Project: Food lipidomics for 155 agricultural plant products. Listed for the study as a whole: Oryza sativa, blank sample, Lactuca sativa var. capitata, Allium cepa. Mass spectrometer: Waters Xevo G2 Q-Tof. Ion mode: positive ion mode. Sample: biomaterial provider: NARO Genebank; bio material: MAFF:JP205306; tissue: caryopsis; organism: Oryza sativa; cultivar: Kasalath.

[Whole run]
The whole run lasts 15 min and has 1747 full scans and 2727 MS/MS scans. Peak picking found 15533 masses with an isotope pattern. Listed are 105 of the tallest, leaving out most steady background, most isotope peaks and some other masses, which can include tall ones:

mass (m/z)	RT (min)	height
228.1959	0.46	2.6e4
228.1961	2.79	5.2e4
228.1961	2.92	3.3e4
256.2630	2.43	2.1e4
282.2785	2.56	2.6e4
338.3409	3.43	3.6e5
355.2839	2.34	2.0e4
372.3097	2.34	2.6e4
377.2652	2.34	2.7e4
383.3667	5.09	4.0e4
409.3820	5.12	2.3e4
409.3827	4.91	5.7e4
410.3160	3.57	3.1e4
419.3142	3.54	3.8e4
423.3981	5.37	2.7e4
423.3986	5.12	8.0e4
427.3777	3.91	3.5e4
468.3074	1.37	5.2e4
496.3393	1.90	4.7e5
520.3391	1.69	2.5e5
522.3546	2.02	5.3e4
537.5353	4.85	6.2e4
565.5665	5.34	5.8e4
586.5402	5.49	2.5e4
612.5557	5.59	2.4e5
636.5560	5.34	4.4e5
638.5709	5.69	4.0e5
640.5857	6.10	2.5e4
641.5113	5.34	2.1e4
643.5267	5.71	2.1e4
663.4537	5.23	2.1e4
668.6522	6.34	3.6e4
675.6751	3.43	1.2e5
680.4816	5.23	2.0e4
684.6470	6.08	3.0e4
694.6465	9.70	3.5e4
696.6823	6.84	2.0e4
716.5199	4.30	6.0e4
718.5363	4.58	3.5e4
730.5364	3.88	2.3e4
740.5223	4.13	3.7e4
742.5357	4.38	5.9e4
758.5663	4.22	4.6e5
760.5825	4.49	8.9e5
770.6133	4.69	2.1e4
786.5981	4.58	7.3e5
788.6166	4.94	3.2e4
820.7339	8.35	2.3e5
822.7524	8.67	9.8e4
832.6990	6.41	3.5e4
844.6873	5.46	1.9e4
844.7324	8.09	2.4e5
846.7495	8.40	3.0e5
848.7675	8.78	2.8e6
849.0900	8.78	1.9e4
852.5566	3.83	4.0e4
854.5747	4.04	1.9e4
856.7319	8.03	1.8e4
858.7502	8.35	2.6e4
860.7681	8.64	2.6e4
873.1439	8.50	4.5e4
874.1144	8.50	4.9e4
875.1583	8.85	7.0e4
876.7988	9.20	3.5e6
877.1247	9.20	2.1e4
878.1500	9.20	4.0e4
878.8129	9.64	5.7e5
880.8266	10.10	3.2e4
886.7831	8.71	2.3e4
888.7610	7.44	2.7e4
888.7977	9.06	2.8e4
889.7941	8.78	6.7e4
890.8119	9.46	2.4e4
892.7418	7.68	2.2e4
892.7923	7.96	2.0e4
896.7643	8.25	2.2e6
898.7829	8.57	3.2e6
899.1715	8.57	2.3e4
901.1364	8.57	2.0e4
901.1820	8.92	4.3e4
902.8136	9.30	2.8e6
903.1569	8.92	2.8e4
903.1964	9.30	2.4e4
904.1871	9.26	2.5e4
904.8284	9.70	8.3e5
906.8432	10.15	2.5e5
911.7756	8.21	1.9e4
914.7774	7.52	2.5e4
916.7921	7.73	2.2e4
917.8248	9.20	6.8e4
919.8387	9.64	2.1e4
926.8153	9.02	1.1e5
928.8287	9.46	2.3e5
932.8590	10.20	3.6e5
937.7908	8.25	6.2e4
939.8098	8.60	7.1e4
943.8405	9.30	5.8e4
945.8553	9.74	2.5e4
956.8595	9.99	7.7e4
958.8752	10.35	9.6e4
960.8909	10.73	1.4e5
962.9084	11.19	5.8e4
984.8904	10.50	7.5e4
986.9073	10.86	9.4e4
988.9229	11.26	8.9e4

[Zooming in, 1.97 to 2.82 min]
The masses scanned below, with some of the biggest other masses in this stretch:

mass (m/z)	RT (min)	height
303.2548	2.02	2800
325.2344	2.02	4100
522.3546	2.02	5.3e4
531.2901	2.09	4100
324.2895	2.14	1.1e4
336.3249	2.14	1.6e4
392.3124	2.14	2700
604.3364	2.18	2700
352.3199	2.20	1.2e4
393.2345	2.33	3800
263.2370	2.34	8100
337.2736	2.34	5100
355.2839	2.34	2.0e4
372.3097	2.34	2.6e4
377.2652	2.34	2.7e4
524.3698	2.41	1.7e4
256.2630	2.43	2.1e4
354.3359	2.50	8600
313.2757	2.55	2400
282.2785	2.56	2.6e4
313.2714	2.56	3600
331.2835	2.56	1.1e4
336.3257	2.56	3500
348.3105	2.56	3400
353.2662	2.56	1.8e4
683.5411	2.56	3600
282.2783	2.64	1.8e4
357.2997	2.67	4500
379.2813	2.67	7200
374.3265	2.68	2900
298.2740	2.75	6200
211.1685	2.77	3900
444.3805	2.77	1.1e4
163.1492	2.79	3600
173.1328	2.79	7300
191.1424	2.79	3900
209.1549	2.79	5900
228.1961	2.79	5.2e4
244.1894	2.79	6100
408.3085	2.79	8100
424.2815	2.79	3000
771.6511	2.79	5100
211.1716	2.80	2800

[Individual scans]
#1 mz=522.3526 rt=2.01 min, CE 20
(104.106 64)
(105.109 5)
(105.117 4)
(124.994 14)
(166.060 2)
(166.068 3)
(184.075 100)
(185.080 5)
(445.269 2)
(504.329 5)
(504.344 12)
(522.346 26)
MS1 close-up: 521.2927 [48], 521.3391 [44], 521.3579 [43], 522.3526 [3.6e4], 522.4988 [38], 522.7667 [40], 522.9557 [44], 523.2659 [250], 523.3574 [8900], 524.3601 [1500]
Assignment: Lipid: LPC 18:1 (C26H52NO7P, [M+H]+).
Peak formulas, by exact mass:
  104.106 C5H14NO+
  504.344 C26H51NO6P+ (H2O lost)

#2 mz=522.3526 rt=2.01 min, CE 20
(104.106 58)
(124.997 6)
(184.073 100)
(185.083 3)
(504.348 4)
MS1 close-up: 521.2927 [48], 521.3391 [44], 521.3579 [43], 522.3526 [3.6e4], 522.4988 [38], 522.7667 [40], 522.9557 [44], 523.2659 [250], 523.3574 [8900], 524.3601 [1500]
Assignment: Fragments are those of a lysophosphatidylcholine. Mass fits LPC 18:1, C26H52NO7P, as [M+H]+. The chain is known only by its carbons and double bonds.
Peak formulas, by exact mass:
  184.073 C5H15NO4P+

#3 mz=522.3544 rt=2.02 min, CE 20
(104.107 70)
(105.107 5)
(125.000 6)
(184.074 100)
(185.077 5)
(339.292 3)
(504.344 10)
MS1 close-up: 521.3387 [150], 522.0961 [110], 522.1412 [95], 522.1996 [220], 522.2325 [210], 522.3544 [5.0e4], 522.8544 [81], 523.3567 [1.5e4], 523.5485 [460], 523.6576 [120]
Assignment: LPC 18:1, C26H52NO7P, [M+H]+; lysophosphatidylcholine by its class-specific fragments.
Peak formulas, by exact mass:
  104.107 C5H14NO+
  125.000 C2H6O4P+
  504.344 C26H51NO6P+ (H2O lost)

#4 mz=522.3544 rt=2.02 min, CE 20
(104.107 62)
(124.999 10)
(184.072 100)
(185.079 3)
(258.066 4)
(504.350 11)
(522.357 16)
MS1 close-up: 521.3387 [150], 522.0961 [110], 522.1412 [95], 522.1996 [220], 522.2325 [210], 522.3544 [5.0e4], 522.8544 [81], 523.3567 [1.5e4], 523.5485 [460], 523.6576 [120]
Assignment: LPC 18:1, C26H52NO7P, [M+H]+; lysophosphatidylcholine by its class-specific fragments.
Peak formulas, by exact mass:
  104.107 C5H14NO+
  124.999 C2H6O4P+
  184.072 C5H15NO4P+
  522.357 C26H53NO7P+ precursor

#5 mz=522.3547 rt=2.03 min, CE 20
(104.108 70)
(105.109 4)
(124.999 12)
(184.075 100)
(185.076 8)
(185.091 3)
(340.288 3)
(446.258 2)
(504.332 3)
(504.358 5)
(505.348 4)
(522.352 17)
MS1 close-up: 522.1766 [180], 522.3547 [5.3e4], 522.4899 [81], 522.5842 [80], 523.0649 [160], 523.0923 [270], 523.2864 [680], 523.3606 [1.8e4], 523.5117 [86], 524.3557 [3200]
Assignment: lysophosphatidylcholine; LPC 18:1; C26H52NO7P; [M+H]+. The chain is known only by its carbons and double bonds.
Peak formulas, by exact mass:
  104.108 C5H14NO+
  124.999 C2H6O4P+
  184.075 C12H10NO+
  522.352 C26H53NO7P+ precursor

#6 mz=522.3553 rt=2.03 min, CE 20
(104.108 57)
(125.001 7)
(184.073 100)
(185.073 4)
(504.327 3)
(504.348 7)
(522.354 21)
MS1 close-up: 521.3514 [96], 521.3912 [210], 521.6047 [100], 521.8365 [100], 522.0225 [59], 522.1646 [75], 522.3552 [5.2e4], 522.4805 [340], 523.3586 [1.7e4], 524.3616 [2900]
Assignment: Level 3: LPC 18:1 | C26H52NO7P | [M+H]+. Double-bond position and branching are not determined.
Peak formulas, by exact mass:
  104.108 C5H14NO+
  184.073 C5H15NO4P+
  504.348 C26H51NO6P+ (H2O lost)
  522.354 C26H53NO7P+ precursor

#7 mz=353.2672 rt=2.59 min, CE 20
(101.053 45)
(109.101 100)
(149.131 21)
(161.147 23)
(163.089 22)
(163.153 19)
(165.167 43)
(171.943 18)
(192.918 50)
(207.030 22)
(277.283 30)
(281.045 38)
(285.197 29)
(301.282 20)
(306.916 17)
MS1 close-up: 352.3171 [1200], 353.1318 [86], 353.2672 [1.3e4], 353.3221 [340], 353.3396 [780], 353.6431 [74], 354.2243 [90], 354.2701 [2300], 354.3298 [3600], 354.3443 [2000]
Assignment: The ion is C19H38NaO4+. This ion alone may not settle the call. Some main peaks are unassigned, so the spectrum may be mixed.

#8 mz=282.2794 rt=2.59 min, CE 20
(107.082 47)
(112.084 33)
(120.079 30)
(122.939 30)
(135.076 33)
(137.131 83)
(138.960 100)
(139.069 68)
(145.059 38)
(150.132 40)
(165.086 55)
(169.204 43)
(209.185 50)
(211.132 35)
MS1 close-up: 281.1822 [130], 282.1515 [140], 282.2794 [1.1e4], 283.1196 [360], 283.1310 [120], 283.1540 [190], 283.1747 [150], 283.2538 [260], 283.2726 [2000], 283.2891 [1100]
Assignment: Tentative composition C18H36NO+. A better scan would help confirm this. Some main peaks are unassigned, so the spectrum may be mixed.

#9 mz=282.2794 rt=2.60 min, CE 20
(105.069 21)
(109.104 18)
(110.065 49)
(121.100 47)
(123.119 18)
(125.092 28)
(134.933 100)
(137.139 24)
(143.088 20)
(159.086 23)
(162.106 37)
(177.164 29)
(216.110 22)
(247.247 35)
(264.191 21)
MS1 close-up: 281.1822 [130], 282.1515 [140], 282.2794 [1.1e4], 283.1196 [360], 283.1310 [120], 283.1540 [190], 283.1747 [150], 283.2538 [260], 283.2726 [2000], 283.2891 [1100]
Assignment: Tentative composition C18H36NO+. A better scan would help confirm this. Some main peaks are unassigned, so the spectrum may be mixed.

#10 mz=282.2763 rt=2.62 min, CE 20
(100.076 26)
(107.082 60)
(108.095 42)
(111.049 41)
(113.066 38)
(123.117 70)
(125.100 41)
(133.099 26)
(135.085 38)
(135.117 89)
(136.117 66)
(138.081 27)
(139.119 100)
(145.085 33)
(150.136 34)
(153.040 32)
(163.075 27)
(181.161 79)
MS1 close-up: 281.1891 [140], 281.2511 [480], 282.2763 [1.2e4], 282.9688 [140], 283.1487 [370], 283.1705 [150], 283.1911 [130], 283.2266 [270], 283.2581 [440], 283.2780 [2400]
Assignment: Tentative composition C18H36NO+. A better scan would help confirm this. Some main peaks are unassigned, so the spectrum may be mixed.

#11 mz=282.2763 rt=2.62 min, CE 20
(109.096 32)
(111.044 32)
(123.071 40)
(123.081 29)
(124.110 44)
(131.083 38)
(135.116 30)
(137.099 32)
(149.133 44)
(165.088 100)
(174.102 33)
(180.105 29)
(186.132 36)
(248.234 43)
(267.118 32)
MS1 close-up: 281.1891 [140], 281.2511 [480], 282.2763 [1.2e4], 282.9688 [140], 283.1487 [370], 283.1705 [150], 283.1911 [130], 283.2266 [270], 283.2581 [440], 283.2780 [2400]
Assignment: Tentative composition C18H36NO+. A better scan would help confirm this. Some main peaks are unassigned, so the spectrum may be mixed.

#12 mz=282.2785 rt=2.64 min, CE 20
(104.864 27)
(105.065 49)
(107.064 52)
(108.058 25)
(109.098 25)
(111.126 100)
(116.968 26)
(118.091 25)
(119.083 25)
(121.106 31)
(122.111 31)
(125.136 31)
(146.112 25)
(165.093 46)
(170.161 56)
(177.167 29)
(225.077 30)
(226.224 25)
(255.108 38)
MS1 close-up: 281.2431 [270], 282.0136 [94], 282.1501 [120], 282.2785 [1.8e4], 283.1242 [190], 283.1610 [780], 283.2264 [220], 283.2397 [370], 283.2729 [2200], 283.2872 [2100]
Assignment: Tentative composition C18H36NO+. A better scan would help confirm this. Some main peaks are unassigned, so the spectrum may be mixed.

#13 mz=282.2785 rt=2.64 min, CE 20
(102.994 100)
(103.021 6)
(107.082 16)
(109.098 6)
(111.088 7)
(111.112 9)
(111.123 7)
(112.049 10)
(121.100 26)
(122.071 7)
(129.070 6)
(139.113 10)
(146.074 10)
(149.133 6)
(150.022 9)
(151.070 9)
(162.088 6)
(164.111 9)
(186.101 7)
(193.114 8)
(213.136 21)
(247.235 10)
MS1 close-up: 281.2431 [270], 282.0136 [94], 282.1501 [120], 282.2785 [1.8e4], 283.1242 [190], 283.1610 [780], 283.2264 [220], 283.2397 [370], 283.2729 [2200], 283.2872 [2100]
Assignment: Tentative composition C18H36NO+. A better scan would help confirm this. Some main peaks are unassigned, so the spectrum may be mixed.

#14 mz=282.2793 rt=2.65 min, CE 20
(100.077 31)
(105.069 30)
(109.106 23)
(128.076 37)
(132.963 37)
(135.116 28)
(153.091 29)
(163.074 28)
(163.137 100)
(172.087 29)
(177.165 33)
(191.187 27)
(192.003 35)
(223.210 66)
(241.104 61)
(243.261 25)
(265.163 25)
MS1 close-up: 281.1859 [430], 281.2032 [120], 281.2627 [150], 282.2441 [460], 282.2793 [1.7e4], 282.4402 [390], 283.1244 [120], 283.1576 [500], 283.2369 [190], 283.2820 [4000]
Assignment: Tentative composition C18H36NO+. A better scan would help confirm this. Some main peaks are unassigned, so the spectrum may be mixed.

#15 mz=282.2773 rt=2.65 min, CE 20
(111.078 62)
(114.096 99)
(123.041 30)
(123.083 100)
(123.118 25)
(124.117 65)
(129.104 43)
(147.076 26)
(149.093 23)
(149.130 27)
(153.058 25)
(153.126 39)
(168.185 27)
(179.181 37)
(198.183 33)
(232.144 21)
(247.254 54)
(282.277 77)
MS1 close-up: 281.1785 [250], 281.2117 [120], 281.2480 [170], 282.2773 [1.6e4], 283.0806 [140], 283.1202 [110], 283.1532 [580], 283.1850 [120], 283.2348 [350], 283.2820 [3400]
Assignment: Tentative composition C18H36NO+. A better scan would help confirm this. Some main peaks are unassigned, so the spectrum may be mixed.

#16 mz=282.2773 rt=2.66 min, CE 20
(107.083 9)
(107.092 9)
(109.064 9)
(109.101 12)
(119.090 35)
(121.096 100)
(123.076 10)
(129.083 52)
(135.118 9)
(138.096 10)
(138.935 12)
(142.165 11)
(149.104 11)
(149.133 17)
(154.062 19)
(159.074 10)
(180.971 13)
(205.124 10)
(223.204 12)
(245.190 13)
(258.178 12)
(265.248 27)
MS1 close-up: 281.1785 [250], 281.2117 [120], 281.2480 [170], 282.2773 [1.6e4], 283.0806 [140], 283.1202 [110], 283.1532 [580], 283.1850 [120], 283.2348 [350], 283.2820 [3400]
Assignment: Tentative composition C18H36NO+. A better scan would help confirm this. Some main peaks are unassigned, so the spectrum may be mixed.

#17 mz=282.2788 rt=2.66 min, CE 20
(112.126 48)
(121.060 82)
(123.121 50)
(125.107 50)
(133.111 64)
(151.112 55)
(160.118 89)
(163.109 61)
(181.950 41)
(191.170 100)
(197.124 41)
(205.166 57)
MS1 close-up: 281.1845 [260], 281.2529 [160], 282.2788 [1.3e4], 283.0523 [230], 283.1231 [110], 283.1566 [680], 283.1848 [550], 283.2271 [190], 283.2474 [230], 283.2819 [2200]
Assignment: Tentative composition C18H36NO+. A better scan would help confirm this. Some main peaks are unassigned, so the spectrum may be mixed.

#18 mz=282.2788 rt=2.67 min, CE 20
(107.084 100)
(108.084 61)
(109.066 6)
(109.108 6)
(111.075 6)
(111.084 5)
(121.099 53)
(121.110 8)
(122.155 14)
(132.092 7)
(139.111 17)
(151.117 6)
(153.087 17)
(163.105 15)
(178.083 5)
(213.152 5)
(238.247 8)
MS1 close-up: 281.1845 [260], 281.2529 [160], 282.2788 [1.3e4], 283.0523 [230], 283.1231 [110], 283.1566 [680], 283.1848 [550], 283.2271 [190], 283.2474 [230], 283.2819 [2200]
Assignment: Tentative composition C18H36NO+. A better scan would help confirm this. Some main peaks are unassigned, so the spectrum may be mixed.

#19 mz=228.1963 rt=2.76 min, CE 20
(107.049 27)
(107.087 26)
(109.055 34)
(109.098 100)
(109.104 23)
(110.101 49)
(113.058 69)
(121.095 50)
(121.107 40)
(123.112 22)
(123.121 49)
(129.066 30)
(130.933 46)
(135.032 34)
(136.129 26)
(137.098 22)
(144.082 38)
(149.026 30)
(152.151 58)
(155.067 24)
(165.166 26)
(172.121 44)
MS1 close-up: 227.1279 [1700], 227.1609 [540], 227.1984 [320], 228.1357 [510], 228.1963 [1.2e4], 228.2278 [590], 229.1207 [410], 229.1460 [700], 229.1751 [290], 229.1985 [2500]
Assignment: The ion is C13H26NO2+. A better scan would help confirm this. Some main peaks are unassigned, so the spectrum may be mixed.

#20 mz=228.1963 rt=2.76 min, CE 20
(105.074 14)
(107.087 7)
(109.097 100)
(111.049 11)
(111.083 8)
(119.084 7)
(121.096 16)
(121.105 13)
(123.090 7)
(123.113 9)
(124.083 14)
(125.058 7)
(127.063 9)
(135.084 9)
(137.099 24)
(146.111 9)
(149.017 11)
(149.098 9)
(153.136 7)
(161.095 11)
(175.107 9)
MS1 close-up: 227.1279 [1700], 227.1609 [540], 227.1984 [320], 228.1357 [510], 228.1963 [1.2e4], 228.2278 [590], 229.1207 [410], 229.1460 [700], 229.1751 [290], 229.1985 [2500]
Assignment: Tentative composition C13H26NO2+. A better scan would help confirm this. Some main peaks are unassigned, so the spectrum may be mixed.

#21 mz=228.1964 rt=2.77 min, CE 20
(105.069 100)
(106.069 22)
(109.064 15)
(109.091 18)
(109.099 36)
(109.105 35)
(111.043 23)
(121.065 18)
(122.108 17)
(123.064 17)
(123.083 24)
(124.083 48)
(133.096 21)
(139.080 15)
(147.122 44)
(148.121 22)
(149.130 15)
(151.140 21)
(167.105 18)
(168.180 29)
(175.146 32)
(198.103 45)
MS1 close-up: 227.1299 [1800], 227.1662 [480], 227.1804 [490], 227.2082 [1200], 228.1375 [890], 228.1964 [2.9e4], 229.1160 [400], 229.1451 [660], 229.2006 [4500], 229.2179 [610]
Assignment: Tentative composition C13H26NO2+. A better scan would help confirm this. Some main peaks are unassigned, so the spectrum may be mixed.

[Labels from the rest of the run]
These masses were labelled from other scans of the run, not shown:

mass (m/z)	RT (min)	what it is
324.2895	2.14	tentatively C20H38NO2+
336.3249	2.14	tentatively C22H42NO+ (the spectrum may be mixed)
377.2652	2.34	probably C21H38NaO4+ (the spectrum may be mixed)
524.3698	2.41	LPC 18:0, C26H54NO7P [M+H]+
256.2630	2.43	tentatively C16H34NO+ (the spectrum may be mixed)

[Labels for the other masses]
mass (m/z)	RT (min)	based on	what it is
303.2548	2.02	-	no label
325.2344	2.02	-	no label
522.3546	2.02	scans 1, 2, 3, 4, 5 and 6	LPC 18:1, C26H52NO7P [M+H]+
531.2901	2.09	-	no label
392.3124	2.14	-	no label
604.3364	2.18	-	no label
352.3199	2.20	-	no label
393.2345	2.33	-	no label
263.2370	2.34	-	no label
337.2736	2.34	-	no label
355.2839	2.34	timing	probably [M+H]+ of the molecule that gives 377.2652 (C21H38O4)
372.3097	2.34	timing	probably [M+NH4]+ of the molecule that gives 377.2652 (C21H38O4)
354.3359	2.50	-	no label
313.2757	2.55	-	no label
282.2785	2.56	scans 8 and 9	tentatively C18H36NO+ (the spectrum may be mixed)
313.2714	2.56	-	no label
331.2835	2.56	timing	probably [M+H]+ of the molecule that gives 353.2662 (C19H38O4)
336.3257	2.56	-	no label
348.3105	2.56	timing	probably [M+NH4]+ of the molecule that gives 353.2662 (C19H38O4)
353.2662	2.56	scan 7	probably C19H38NaO4+ (the spectrum may be mixed), which with 331.2835, 348.3105 and 683.5411 fits [M+Na]+ of C19H38O4
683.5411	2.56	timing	probably [2M+Na]+ of the molecule that gives 353.2662 (C19H38O4)
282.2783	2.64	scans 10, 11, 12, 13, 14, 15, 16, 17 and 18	tentatively C18H36NO+ (the spectrum may be mixed)
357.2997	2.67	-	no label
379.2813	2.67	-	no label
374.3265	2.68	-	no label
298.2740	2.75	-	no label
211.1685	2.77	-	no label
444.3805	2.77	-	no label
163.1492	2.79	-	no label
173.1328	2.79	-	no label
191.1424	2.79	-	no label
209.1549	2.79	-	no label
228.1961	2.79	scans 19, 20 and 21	probably C13H26NO2+ (the spectrum may be mixed)
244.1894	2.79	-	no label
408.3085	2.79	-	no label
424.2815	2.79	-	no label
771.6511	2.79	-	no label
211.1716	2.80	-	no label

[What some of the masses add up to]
- At 2.34 min, 3 masses probably come from one molecule, C21H38O4: 377.2652 [M+Na]+, 355.2839 [M+H]+ and 372.3097 [M+NH4]+.
- At 2.56 min, 4 masses probably come from one molecule, C19H38O4: 353.2662 [M+Na]+, 331.2835 [M+H]+, 348.3105 [M+NH4]+ and 683.5411 [2M+Na]+.